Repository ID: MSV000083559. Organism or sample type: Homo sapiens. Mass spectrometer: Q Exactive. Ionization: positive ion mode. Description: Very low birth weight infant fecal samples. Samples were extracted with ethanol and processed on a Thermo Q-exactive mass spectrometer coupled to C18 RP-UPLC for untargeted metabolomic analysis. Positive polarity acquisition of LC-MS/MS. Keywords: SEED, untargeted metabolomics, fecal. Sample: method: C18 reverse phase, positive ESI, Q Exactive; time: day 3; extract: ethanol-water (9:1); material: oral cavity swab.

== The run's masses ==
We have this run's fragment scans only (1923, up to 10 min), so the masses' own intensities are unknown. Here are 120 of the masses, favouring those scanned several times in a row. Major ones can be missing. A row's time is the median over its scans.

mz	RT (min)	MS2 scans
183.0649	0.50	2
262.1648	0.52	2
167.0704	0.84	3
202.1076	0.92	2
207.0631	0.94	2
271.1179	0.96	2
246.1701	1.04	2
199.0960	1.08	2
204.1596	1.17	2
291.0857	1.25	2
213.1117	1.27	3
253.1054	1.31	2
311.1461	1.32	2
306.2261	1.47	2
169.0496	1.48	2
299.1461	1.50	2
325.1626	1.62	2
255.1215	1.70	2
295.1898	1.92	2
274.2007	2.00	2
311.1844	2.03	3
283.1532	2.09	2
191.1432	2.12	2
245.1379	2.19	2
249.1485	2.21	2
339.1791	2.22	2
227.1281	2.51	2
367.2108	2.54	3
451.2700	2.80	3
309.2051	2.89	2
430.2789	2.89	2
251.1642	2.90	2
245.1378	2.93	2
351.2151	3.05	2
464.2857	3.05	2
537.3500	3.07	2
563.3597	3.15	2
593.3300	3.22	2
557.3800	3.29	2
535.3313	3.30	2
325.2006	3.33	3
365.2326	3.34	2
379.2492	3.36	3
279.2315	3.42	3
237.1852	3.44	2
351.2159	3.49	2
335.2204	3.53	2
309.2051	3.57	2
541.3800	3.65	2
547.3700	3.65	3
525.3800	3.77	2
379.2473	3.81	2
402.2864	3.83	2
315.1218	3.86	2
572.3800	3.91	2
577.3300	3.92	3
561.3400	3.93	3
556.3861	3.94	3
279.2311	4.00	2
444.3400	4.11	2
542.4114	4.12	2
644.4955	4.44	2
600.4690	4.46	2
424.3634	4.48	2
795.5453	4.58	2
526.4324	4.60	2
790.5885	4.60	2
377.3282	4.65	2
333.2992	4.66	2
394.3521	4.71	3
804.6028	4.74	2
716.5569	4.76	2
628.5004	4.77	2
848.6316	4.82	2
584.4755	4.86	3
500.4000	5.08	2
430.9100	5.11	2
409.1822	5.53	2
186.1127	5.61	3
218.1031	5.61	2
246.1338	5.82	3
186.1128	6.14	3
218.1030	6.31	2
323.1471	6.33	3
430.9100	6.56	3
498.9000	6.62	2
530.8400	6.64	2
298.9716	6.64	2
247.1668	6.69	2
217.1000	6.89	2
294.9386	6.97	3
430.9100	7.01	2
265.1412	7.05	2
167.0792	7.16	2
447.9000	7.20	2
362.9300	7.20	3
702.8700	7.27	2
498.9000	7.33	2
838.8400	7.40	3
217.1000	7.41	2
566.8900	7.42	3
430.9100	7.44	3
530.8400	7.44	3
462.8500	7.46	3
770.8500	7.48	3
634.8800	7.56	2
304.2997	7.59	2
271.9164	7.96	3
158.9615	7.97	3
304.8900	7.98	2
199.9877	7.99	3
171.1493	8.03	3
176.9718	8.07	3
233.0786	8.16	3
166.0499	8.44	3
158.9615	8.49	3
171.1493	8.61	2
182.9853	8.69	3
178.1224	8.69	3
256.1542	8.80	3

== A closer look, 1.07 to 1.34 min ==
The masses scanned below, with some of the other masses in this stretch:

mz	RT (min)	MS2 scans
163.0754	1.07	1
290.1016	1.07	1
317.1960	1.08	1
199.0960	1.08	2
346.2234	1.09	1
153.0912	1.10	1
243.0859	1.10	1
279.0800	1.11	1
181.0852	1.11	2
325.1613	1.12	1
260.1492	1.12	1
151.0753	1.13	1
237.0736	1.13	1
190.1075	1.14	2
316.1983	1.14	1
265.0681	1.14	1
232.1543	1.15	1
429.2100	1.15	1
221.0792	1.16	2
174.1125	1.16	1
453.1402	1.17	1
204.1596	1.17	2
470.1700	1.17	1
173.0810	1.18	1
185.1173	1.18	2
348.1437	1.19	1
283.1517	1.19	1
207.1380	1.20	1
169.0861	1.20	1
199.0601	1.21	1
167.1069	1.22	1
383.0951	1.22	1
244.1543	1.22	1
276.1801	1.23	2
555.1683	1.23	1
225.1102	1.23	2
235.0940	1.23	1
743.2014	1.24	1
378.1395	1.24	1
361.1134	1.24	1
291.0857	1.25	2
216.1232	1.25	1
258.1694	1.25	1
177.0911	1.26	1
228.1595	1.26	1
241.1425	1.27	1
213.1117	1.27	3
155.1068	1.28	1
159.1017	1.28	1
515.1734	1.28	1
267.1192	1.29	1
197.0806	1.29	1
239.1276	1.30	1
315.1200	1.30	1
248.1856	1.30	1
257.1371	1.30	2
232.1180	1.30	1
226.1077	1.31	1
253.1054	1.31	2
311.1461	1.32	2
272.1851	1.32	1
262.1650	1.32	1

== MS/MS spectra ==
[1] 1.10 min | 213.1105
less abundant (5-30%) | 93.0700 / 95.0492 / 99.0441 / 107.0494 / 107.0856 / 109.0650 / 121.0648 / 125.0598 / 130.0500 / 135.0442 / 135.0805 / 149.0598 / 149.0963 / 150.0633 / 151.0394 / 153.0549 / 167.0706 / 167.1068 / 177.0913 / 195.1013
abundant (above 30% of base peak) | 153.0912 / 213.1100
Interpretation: Tentative composition C9H18NaO4+. The call may need more than this one scan. Estimated probability 0.66.
Peak assignments: 213.1100 precursor; 153.0912 C9H13O2+; 125.0598 C7H9O2+; 121.0648 C8H9O+; 109.0650 C7H9O+; 107.0856 C8H11+; 107.0494 C7H7O+; 99.0441 C5H7O2+; 95.0492 C6H7O+; 93.0700 C7H9+

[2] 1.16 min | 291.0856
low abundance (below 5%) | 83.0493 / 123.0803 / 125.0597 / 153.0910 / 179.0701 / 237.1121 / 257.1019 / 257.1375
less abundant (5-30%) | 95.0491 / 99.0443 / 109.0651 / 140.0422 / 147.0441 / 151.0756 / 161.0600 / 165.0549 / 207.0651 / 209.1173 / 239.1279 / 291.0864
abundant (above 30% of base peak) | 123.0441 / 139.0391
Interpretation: [M+H]+ of C15H14O6. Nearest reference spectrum epicatechin, Oc1cc(O)c2c(c1)OC(c1ccc(O)c(O)c1)C(O)C2; the fit is partial, so an isomer is as likely. Alternative with the same formula: 3`,4,4`,5,7-Pentahydroxyflavan (Oc1cc(O)c2c(c1)OC(c1ccc(O)c(O)c1)CC2O).
Peak assignments: 291.0864 precursor; 207.0651 C11H11O4+ (C4H4O2 lost); 179.0701 C10H11O3+ (C5H4O3 lost); 165.0549 C9H9O3+ (C6H6O3 lost); 161.0600 C10H9O2+ (C5H6O4 lost); 147.0441 C9H7O2+ (C6H8O4 lost); 139.0391 C7H7O3+ (C8H8O3 lost); 123.0441 C7H7O2+ (C8H8O4 lost); 95.0491 C6H7O+ (C9H8O5 lost)

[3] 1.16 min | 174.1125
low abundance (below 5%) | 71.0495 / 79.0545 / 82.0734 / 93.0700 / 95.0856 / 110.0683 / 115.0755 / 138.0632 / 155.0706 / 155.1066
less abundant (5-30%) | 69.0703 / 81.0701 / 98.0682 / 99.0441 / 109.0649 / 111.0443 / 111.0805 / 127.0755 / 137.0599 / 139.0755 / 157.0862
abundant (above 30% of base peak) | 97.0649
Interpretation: Likely formula C8H12O3 ([M+NH4]+, ion C8H16NO3+). Estimated probability 0.97.
Peak assignments: 157.0862 C8H13O3+ (NH3 lost); 139.0755 C8H11O2+ (H2O + NH3 lost); 127.0755 C7H11O2+ (CH5NO lost); 115.0755 C6H11O2+ (C2H5NO lost); 111.0805 C7H11O+ (CH5NO2 lost); 111.0443 C6H7O2+; 109.0649 C7H9O+; 99.0441 C5H7O2+ (C3H9NO lost); 97.0649 C6H9O+ (C2H7NO2 lost); 95.0856 C7H11+ (CH5NO3 lost); 93.0700 C7H9+; 81.0701 C6H9+ (C2H7NO3 lost); 69.0703 C5H9+ (C3H7NO3 lost)

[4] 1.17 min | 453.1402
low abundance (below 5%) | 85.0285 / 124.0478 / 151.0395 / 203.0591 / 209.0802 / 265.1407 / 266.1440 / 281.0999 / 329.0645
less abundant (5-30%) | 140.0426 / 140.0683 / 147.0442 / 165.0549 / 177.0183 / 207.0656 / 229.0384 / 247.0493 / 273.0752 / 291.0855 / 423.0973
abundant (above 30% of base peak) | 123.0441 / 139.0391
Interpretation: Likely formula C21H24O11 ([M+H]+, ion C21H25O11+). Estimated probability 0.96. Class: Flavonoids.
Peak assignments: 291.0855 C15H15O6+ (C6H10O5 lost); 273.0752 C15H13O5+ (C6H12O6 lost); 207.0656 C11H11O4+; 177.0183 C9H5O4+; 165.0549 C9H9O3+; 147.0442 C9H7O2+; 139.0391 C7H7O3+; 123.0441 C7H7O2+
Candidates for C21H24O11 [M+H]+, with the chance of each: Catechin 7-O-glucopyranoside, OCC1OC(Oc2cc(O)c3c(c2)OC(c2ccc(O)c(O)c2)C(O)C3)C(O)C(O)C1O 0.50; Catechin-5-O-glucoside, OCC1OC(Oc2cc(O)cc3c2CC(O)C(c2ccc(O)c(O)c2)O3)C(O)C(O)C1O 0.17; Catechin 4'-O-glucopyranoside, OCC1OC(Oc2ccc(C3Oc4cc(O)cc(O)c4CC3O)cc2O)C(O)C(O)C1O 0.07; Catechin 3'-glucoside, OCC1OC(Oc2cc(C3Oc4cc(O)cc(O)c4CC3O)ccc2O)C(O)C(O)C1O 0.05; other 0.21

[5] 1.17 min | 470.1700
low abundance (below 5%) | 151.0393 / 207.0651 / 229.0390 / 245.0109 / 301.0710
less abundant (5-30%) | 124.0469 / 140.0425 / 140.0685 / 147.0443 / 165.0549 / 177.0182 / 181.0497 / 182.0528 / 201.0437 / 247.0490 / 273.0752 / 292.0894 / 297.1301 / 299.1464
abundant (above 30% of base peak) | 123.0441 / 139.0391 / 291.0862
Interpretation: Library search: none. No formula scored well. Low-mass fragments fit 139.0391 C7H7O3+, 123.0441 C7H7O2+.

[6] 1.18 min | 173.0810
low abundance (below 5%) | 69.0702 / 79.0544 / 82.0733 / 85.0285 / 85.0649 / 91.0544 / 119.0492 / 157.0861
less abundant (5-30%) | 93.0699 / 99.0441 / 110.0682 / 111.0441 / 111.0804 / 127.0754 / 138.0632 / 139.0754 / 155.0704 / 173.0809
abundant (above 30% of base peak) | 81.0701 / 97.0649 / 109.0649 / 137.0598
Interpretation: Composition C8H13O4+; not identified further. Estimated probability 1.00.
Peak assignments: 173.0809 precursor; 155.0704 C8H11O3+ (H2O lost); 137.0598 C8H9O2+ (2 H2O lost); 127.0754 C7H11O2+ (CH2O2 lost); 111.0804 C7H11O+ (CH2O3 lost); 111.0441 C6H7O2+ (C2H6O2 lost); 109.0649 C7H9O+ (CH2O2 + H2O lost); 99.0441 C5H7O2+ (C3H6O2 lost); 97.0649 C6H9O+ (C2H4O3 lost); 93.0699 C7H9+ (CH4O4 lost); 85.0285 C4H5O2+ (C4H8O2 lost); 81.0701 C6H9+ (C2H4O4 lost); 69.0702 C5H9+ (C3H4O4 lost)

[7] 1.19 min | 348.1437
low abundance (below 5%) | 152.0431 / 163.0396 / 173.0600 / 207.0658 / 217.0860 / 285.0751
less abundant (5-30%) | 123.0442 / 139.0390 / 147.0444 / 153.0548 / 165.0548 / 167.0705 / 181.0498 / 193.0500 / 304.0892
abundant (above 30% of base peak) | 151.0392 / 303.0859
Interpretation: Composition C18H22NO6+; not identified further. Estimated probability 0.98. Class: Flavonoids.
Peak assignments: 303.0859 C16H15O6+ (C2H7N lost); 285.0751 C16H13O5+; 193.0500 C10H9O4+ (C8H13NO2 lost); 181.0498 C9H9O4+ (C9H13NO2 lost); 167.0705 C9H11O3+ (C9H11NO3 lost); 165.0548 C9H9O3+ (C9H13NO3 lost); 153.0548 C8H9O3+ (C10H13NO3 lost); 151.0392 C8H7O3+ (C10H15NO3 lost); 147.0444 C9H7O2+; 139.0390 C7H7O3+; 123.0442 C7H7O2+

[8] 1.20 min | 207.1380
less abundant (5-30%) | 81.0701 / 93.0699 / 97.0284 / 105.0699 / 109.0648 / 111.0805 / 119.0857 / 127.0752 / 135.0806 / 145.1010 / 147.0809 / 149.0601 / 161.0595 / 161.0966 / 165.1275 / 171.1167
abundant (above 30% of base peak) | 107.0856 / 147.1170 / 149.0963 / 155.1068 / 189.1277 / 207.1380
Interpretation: Composition C13H19O2+; not identified further. Estimated probability 1.00.
Peak assignments: 207.1380 precursor; 189.1277 C13H17O+ (H2O lost); 171.1167 C13H15+ (2 H2O lost); 165.1275 C11H17O+ (C2H2O lost); 161.0966 C11H13O+ (C2H6O lost); 155.1068 C9H15O2+ (C4H4 lost); 149.0601 C9H9O2+ (C4H10 lost); 147.1170 C11H15+ (C2H4O2 lost); 147.0809 C10H11O+ (C3H8O lost); 145.1010 C11H13+ (C2H6O2 lost); 127.0752 C7H11O2+ (C6H8 lost); 119.0857 C9H11+ (C4H8O2 lost); 111.0805 C7H11O+ (C6H8O lost); 109.0648 C7H9O+ (C6H10O lost); 107.0856 C8H11+ (C5H8O2 lost); 105.0699 C8H9+ (C5H10O2 lost); 97.0284 C5H5O2+ (C8H14 lost); 93.0699 C7H9+ (C6H10O2 lost); 81.0701 C6H9+ (C7H10O2 lost)

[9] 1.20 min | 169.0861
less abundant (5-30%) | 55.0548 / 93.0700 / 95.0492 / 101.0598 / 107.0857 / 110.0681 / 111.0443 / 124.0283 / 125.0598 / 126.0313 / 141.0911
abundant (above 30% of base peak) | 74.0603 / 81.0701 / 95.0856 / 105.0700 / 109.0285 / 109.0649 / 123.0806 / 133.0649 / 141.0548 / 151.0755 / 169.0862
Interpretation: Composition C9H13O3+; not identified further. Estimated probability 1.00.
Peak assignments: 169.0862 precursor; 151.0755 C9H11O2+ (H2O lost); 141.0911 C8H13O2+ (CO lost); 141.0548 C7H9O3+ (C2H4 lost); 133.0649 C9H9O+ (2 H2O lost); 126.0313 C6H6O3+•; 125.0598 C7H9O2+ (C2H4O lost); 111.0443 C6H7O2+ (C3H6O lost); 109.0649 C7H9O+ (C2H4O2 lost); 109.0285 C6H5O2+ (C3H8O lost); 107.0857 C8H11+ (CH2O3 lost); 105.0700 C8H9+ (CH2O2 + H2O lost); 101.0598 C5H9O2+ (C4H4O lost); 95.0856 C7H11+ (C2H2O3 lost); 95.0492 C6H7O+ (C3H6O2 lost); 93.0700 C7H9+ (C2H4O3 lost); 81.0701 C6H9+ (C3H4O3 lost); 55.0548 C4H7+ (C5H6O3 lost)

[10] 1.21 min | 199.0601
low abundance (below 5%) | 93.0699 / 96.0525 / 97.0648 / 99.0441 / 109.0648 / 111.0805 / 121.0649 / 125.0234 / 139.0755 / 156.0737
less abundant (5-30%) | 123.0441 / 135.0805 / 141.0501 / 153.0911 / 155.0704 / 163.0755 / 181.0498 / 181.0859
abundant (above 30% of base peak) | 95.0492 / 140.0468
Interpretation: [M+H]+, C9H10O5, COc1cc(C(=O)O)cc(OC)c1O, Syringic acid [level 2]. (Benzenoids / Benzene and substituted derivatives).
Peak assignments: 181.0498 C9H9O4+ (H2O lost); 155.0704 C8H11O3+ (CO2 lost); 140.0468 C7H8O3+•; 125.0234 C6H5O3+ (C3H6O2 lost); 123.0441 C7H7O2+ (C2H4O3 lost); 121.0649 C8H9O+ (CH2O4 lost); 97.0648 C6H9O+ (C3H2O4 lost); 95.0492 C6H7O+ (C3H4O4 lost)

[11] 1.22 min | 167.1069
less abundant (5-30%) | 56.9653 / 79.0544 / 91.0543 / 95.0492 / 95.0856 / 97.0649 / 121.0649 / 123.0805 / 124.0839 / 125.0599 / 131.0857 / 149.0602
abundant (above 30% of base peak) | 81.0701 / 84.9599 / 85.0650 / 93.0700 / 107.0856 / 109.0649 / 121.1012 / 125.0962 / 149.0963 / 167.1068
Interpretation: Composition C10H15O2+; not identified further. Estimated probability 1.00.
Peak assignments: 167.1068 precursor; 131.0857 C10H11+ (2 H2O lost); 125.0599 C7H9O2+ (C3H6 lost); 121.0649 C8H9O+ (C2H6O lost); 109.0649 C7H9O+ (C3H6O lost); 107.0856 C8H11+ (C2H4O2 lost); 97.0649 C6H9O+ (C4H6O lost); 95.0856 C7H11+ (C3H4O2 lost); 95.0492 C6H7O+ (C4H8O lost); 93.0700 C7H9+ (C3H6O2 lost); 91.0543 C7H7+ (C3H8O2 lost); 85.0650 C5H9O+ (C5H6O lost); 81.0701 C6H9+ (C4H6O2 lost); 79.0544 C6H7+ (C4H8O2 lost)

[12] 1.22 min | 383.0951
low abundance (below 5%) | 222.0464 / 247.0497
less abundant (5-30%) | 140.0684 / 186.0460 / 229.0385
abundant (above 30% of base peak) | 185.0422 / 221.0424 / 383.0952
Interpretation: Likely Benzoic acid + 1O, 2MeO, O-Hex, COc1cc(C(=O)OC2OC(CO)C(O)C(O)C2O)cc(OC)c1O or a close isomer (C15H20O10, [M+Na]+). Estimated probability 0.75.
Peak assignments: 383.0952 precursor; 221.0424 C9H10NaO5+ (C6H10O5 lost); 185.0422 C6H10NaO5+ (C9H10O5 lost)
Candidates for C15H20O10 [M+Na]+, with the chance of each: Benzoic acid + 1O, 2MeO, O-Hex, COc1cc(C(=O)OC2OC(CO)C(O)C(O)C2O)cc(OC)c1O 0.06; Glucosyringic acid, COc1cc(C(=O)O)cc(OC)c1OC1OC(CO)C(O)C(O)C1O 0.05; COc1cc(C(=O)OC2OC(CO)C(O)C(O)C2O)cc(O)c1OC 0.03; other 0.86

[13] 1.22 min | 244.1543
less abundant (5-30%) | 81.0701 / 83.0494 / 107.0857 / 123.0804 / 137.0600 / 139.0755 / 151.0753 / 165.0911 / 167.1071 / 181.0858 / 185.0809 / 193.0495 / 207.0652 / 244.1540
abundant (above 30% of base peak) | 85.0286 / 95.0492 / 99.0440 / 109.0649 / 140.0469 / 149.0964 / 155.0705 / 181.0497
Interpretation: Likely formula C12H18O4 ([M+NH4]+, ion C12H22NO4+). Estimated probability 0.93.
Peak assignments: 244.1540 precursor; 185.0809 C9H13O4+ (C3H9N lost); 181.0858 C10H13O3+; 167.1071 C10H15O2+ (C2H7NO2 lost); 165.0911 C10H13O2+; 155.0705 C8H11O3+ (C4H11NO lost); 151.0753 C9H11O2+; 140.0469 C7H8O3+•; 139.0755 C8H11O2+ (C4H11NO2 lost); 109.0649 C7H9O+ (C5H13NO3 lost); 107.0857 C8H11+ (C4H11NO4 lost); 99.0440 C5H7O2+ (C7H15NO2 lost); 95.0492 C6H7O+ (C6H15NO3 lost); 85.0286 C4H5O2+ (C8H17NO2 lost); 83.0494 C5H7O+ (C7H15NO3 lost); 81.0701 C6H9+ (C6H13NO4 lost)

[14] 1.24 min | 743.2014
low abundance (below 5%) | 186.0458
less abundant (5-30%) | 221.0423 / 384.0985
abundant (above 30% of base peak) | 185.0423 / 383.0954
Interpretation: Elutes with scan 12, and together they fit one molecule, C15H20O10, as [M+Na]+ there and [2M+Na]+ here. The ion is then C30H40NaO20+.
Peak assignments: 383.0954 C15H20NaO10+; 221.0423 C9H10NaO5+; 185.0423 C6H10NaO5+

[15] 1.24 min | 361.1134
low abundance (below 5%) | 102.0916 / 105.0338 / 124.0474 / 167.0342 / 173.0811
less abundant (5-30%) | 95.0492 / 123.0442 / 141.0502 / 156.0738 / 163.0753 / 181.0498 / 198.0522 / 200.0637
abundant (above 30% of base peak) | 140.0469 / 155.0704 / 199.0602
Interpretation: Comes out with scan 12, and together they fit one molecule, C15H20O10, as [M+Na]+ there and [M+H]+ here. The ion is then C15H21O10+.
Peak assignments: 199.0602 C9H11O5+ (C6H10O5 lost); 181.0498 C9H9O4+ (C6H12O6 lost); 155.0704 C8H11O3+; 140.0469 C7H8O3+•; 123.0442 C7H7O2+; 95.0492 C6H7O+

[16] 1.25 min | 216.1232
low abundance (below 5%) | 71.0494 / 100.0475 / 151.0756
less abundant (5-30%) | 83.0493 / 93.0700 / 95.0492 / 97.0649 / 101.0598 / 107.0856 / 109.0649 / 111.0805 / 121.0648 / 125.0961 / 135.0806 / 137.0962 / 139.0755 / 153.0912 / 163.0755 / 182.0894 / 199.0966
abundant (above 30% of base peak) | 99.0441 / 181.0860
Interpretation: Likely formula C10H14O4 ([M+NH4]+, ion C10H18NO4+). Estimated probability 1.00.
Peak assignments: 199.0966 C10H15O4+ (NH3 lost); 181.0860 C10H13O3+ (H2O + NH3 lost); 163.0755 C10H11O2+ (2 H2O + NH3 lost); 153.0912 C9H13O2+ (CH5NO2 lost); 151.0756 C9H11O2+; 139.0755 C8H11O2+ (C2H7NO2 lost); 137.0962 C9H13O+ (CH5NO3 lost); 121.0648 C8H9O+; 111.0805 C7H11O+ (C3H7NO3 lost); 109.0649 C7H9O+ (C3H9NO3 lost); 107.0856 C8H11+ (C2H7NO4 lost); 101.0598 C5H9O2+ (C5H9NO2 lost); 99.0441 C5H7O2+ (C5H11NO2 lost); 97.0649 C6H9O+ (C4H9NO3 lost); 95.0492 C6H7O+ (C4H11NO3 lost); 93.0700 C7H9+ (C3H9NO4 lost); 83.0493 C5H7O+ (C5H11NO3 lost); 71.0494 C4H7O+ (C6H11NO3 lost)
Candidates for C10H14O4 [M+NH4]+, with the chance of each: 1-(2-methyl-5-oxooxolan-2-yl)pentane-1,4-dione, CC(=O)CCC(=O)C1(C)CCC(=O)O1 0.23; CC1C2OC3(C)CC(=O)C1CC3(O)O2 0.03; other 0.74

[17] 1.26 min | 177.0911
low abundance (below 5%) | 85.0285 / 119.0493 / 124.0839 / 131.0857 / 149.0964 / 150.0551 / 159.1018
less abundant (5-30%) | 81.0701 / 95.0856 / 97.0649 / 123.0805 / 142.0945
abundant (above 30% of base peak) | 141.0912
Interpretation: Composition C11H13O2+; not identified further.

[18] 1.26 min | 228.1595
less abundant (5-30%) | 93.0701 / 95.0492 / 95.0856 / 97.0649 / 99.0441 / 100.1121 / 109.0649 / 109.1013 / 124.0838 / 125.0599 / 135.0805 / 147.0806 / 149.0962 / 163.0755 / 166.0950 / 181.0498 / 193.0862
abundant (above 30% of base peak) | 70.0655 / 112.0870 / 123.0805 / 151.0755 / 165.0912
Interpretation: Composition C12H22NO3+; not identified further. Estimated probability 1.00.
Peak assignments: 165.0912 C10H13O2+; 151.0755 C9H11O2+; 147.0806 C10H11O+; 125.0599 C7H9O2+ (C5H13NO lost); 109.1013 C8H13+ (C4H9NO3 lost); 109.0649 C7H9O+ (C5H13NO2 lost); 99.0441 C5H7O2+ (C7H15NO lost); 97.0649 C6H9O+ (C6H13NO2 lost); 95.0856 C7H11+ (C5H11NO3 lost); 95.0492 C6H7O+ (C6H15NO2 lost); 93.0701 C7H9+ (C5H13NO3 lost)

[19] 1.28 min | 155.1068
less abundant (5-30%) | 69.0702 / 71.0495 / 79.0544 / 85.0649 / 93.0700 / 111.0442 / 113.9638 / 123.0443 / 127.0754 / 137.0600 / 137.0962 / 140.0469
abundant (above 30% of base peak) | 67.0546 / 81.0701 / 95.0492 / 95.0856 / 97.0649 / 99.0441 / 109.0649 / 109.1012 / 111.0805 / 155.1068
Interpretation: Composition C9H15O2+; not identified further. Estimated probability 1.00.
Peak assignments: 155.1068 precursor; 137.0962 C9H13O+ (H2O lost); 127.0754 C7H11O2+ (C2H4 lost); 111.0805 C7H11O+ (C2H4O lost); 111.0442 C6H7O2+ (C3H8 lost); 109.1012 C8H13+ (CH2O2 lost); 109.0649 C7H9O+ (C2H6O lost); 99.0441 C5H7O2+ (C4H8 lost); 97.0649 C6H9O+ (C3H6O lost); 95.0856 C7H11+ (C2H4O2 lost); 95.0492 C6H7O+ (C3H8O lost); 93.0700 C7H9+ (C2H6O2 lost); 85.0649 C5H9O+ (C4H6O lost); 81.0701 C6H9+ (C3H6O2 lost); 79.0544 C6H7+ (C3H8O2 lost); 71.0495 C4H7O+ (C5H8O lost); 69.0702 C5H9+ (C4H6O2 lost); 67.0546 C5H7+ (C4H8O2 lost)

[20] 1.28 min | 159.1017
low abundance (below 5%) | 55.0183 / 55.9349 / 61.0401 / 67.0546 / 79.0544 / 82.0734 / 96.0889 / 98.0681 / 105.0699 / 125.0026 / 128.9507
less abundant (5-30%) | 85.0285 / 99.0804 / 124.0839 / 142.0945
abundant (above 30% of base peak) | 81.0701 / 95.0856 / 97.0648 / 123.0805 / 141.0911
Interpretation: Likely formula C8H14O3 ([M+H]+, ion C8H15O3+). Estimated probability 0.94.
Peak assignments: 141.0911 C8H13O2+ (H2O lost); 99.0804 C6H11O+ (C2H4O2 lost); 97.0648 C6H9O+ (C2H6O2 lost); 95.0856 C7H11+ (CH2O2 + H2O lost); 85.0285 C4H5O2+ (C4H10O lost); 81.0701 C6H9+ (C2H6O3 lost)

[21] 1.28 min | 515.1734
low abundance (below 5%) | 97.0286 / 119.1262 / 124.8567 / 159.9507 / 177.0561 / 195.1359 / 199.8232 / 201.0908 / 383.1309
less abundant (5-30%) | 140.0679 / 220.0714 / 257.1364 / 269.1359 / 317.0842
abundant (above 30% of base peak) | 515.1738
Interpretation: Tentative composition C21H32NaO13+. A better scan would help confirm this. Estimated probability 0.72.
Peak assignments: 515.1738 precursor; 383.1309 C16H24NaO9+ (C5H8O4 lost); 317.0842 C11H18NaO9+ (C10H14O4 lost); 269.1359 C12H22NaO5+; 257.1364 C11H22NaO5+; 220.0714 C10H13NaO4+•; 201.0908 C13H13O2+; 195.1359 C10H20NaO2+; 97.0286 C5H5O2+

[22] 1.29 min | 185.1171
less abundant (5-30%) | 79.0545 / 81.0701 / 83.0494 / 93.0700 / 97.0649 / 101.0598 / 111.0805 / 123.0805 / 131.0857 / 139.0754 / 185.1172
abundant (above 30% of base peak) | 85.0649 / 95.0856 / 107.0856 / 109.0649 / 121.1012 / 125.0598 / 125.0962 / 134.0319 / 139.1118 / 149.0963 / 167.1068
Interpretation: Composition C10H17O3+; not identified further. Estimated probability 0.99.
Peak assignments: 185.1172 precursor; 167.1068 C10H15O2+ (H2O lost); 139.1118 C9H15O+ (CH2O2 lost); 139.0754 C8H11O2+ (C2H6O lost); 131.0857 C10H11+ (3 H2O lost); 125.0598 C7H9O2+ (C3H8O lost); 111.0805 C7H11O+ (C3H6O2 lost); 109.0649 C7H9O+ (C3H8O2 lost); 107.0856 C8H11+ (C2H6O3 lost); 101.0598 C5H9O2+ (C5H8O lost); 97.0649 C6H9O+ (C4H8O2 lost); 95.0856 C7H11+ (C3H6O3 lost); 93.0700 C7H9+ (C3H8O3 lost); 85.0649 C5H9O+ (C5H8O2 lost); 83.0494 C5H7O+ (C5H10O2 lost); 81.0701 C6H9+ (C4H8O3 lost); 79.0545 C6H7+ (C4H10O3 lost)

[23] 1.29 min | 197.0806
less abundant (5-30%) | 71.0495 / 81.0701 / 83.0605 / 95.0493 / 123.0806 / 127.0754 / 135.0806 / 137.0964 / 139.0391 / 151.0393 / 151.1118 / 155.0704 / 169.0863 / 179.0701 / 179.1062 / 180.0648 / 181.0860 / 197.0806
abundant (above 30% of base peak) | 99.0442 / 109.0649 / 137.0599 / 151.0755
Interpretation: Composition C10H13O4+; not identified further. Estimated probability 1.00.
Peak assignments: 197.0806 precursor; 179.0701 C10H11O3+ (H2O lost); 169.0863 C9H13O3+ (CO lost); 155.0704 C8H11O3+ (C2H2O lost); 151.0755 C9H11O2+ (CH2O2 lost); 151.0393 C8H7O3+ (C2H6O lost); 139.0391 C7H7O3+ (C3H6O lost); 137.0599 C8H9O2+ (C2H4O2 lost); 127.0754 C7H11O2+ (C3H2O2 lost); 109.0649 C7H9O+ (C3H4O3 lost); 99.0442 C5H7O2+ (C5H6O2 lost); 95.0493 C6H7O+ (C4H6O3 lost); 81.0701 C6H9+ (C4H4O4 lost); 71.0495 C4H7O+ (C6H6O3 lost)

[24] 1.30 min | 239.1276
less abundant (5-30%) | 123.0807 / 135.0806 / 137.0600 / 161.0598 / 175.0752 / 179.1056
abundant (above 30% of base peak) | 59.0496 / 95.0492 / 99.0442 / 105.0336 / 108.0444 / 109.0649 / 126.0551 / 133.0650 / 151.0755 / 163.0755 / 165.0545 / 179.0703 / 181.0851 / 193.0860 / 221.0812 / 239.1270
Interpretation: Likely formula C13H18O4 ([M+H]+, ion C13H19O4+). Estimated probability 0.93.
Peak assignments: 239.1270 precursor; 193.0860 C11H13O3+ (C2H6O lost); 181.0851 C10H13O3+ (C3H6O lost); 179.0703 C10H11O3+ (C3H8O lost); 175.0752 C11H11O2+; 165.0545 C9H9O3+ (C4H10O lost); 163.0755 C10H11O2+ (C3H8O2 lost); 161.0598 C10H9O2+; 151.0755 C9H11O2+ (C4H8O2 lost); 137.0600 C8H9O2+ (C5H10O2 lost); 133.0650 C9H9O+ (C4H10O3 lost); 109.0649 C7H9O+ (C6H10O3 lost); 105.0336 C7H5O+ (C6H14O3 lost); 99.0442 C5H7O2+ (C8H12O2 lost); 95.0492 C6H7O+ (C7H12O3 lost); 59.0496 C3H7O+ (C10H12O3 lost)

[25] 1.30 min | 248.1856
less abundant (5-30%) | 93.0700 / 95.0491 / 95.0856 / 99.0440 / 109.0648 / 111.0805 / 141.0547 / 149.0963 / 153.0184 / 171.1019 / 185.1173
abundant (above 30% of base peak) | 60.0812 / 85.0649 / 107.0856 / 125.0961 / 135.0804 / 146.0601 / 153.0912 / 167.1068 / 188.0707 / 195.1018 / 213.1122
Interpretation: Composition C12H26NO4+; not identified further. Estimated probability 0.98.
Peak assignments: 185.1173 C10H17O3+; 171.1019 C9H15O3+; 167.1068 C10H15O2+; 153.0912 C9H13O2+; 111.0805 C7H11O+; 109.0648 C7H9O+; 107.0856 C8H11+; 99.0440 C5H7O2+; 95.0856 C7H11+; 95.0491 C6H7O+; 93.0700 C7H9+; 85.0649 C5H9O+ (C7H17NO3 lost)

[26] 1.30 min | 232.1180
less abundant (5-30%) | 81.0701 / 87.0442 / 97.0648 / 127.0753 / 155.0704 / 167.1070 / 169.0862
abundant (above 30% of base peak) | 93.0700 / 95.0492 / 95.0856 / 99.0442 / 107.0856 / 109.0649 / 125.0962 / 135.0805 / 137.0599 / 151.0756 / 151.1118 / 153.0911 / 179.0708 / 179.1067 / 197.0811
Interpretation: Likely formula C10H14O5 ([M+NH4]+, ion C10H18NO5+). Estimated probability 0.95.
Peak assignments: 197.0811 C10H13O4+ (H2O + NH3 lost); 179.0708 C10H11O3+ (2 H2O + NH3 lost); 169.0862 C9H13O3+ (CH5NO2 lost); 155.0704 C8H11O3+ (C2H7NO2 lost); 153.0911 C9H13O2+ (CH5NO3 lost); 151.0756 C9H11O2+; 137.0599 C8H9O2+; 127.0753 C7H11O2+ (C3H7NO3 lost); 109.0649 C7H9O+ (C3H9NO4 lost); 107.0856 C8H11+ (C2H7NO5 lost); 99.0442 C5H7O2+ (C5H11NO3 lost); 97.0648 C6H9O+ (C4H9NO4 lost); 95.0856 C7H11+ (C3H7NO5 lost); 95.0492 C6H7O+ (C4H11NO4 lost); 93.0700 C7H9+ (C3H9NO5 lost); 87.0442 C4H7O2+ (C6H11NO3 lost); 81.0701 C6H9+ (C4H9NO5 lost)

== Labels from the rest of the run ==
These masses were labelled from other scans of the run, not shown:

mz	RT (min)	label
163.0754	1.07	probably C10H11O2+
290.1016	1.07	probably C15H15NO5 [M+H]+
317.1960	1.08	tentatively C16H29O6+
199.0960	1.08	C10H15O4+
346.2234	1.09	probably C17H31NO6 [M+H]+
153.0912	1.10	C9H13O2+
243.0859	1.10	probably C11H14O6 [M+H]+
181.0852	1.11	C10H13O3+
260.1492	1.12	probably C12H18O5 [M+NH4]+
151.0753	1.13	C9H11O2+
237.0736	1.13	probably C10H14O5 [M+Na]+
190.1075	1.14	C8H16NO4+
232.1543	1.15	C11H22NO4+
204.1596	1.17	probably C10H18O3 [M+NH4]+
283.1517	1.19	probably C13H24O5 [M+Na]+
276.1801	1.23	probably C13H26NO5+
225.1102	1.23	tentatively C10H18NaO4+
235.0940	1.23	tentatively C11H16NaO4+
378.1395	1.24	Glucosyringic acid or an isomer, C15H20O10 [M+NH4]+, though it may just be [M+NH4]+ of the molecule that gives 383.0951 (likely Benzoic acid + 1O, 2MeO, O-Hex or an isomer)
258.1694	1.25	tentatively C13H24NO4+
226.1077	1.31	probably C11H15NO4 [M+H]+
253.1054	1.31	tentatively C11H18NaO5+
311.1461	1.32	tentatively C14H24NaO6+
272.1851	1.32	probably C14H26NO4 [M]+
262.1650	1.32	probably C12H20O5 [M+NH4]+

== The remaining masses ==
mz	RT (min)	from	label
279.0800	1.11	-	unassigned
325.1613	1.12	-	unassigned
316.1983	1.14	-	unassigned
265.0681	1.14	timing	probably [M+Na]+ of the molecule that gives 243.0859 (C11H14O6)
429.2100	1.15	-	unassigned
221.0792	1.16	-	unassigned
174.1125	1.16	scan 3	probably C8H12O3 [M+NH4]+
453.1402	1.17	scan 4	probably C21H24O11 [M+H]+
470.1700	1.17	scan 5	unassigned
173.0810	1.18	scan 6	C8H13O4+
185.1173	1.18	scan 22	C10H17O3+
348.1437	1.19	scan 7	C18H22NO6+
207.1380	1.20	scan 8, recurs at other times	C13H19O2+ (perhaps background, or a peak's tail)
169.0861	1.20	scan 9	C9H13O3+
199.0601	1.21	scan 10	putatively Syringic acid, C9H10O5 [M+H]+
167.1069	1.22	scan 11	C10H15O2+
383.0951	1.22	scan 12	likely Benzoic acid + 1O, 2MeO, O-Hex or an isomer, C15H20O10 [M+Na]+
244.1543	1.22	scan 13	probably C12H18O4 [M+NH4]+
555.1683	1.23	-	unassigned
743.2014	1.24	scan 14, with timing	probably [2M+Na]+ of the molecule that gives 383.0951 (likely Benzoic acid + 1O, 2MeO, O-Hex or an isomer)
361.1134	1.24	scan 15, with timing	probably [M+H]+ of the molecule that gives 383.0951 (likely Benzoic acid + 1O, 2MeO, O-Hex or an isomer)
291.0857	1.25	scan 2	tentatively epicatechin or an isomer, C15H14O6 [M+H]+
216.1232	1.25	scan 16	probably C10H14O4 [M+NH4]+
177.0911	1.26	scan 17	probably C11H13O2+
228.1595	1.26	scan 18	C12H22NO3+
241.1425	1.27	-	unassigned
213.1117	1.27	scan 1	tentatively C9H18NaO4+
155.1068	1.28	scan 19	C9H15O2+
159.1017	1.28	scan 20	probably C8H14O3 [M+H]+
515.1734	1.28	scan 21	tentatively C21H32NaO13+
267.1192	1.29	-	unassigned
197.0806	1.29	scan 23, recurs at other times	C10H13O4+ (perhaps background, or a peak's tail)
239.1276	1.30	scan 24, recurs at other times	probably C13H18O4 [M+H]+ (perhaps background, or a peak's tail)
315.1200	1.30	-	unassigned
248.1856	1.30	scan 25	C12H26NO4+
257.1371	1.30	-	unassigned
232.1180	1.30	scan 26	probably C10H14O5 [M+NH4]+

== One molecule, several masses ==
- At 1.10 min, 2 masses probably come from one molecule, C11H14O6: 243.0859 [M+H]+ and 265.0681 [M+Na]+.
- At 1.22 min, 3 masses probably come from one molecule, likely Benzoic acid + 1O, 2MeO, O-Hex or an isomer (C15H20O10): 383.0951 [M+Na]+, 361.1134 [M+H]+ and 743.2014 [2M+Na]+.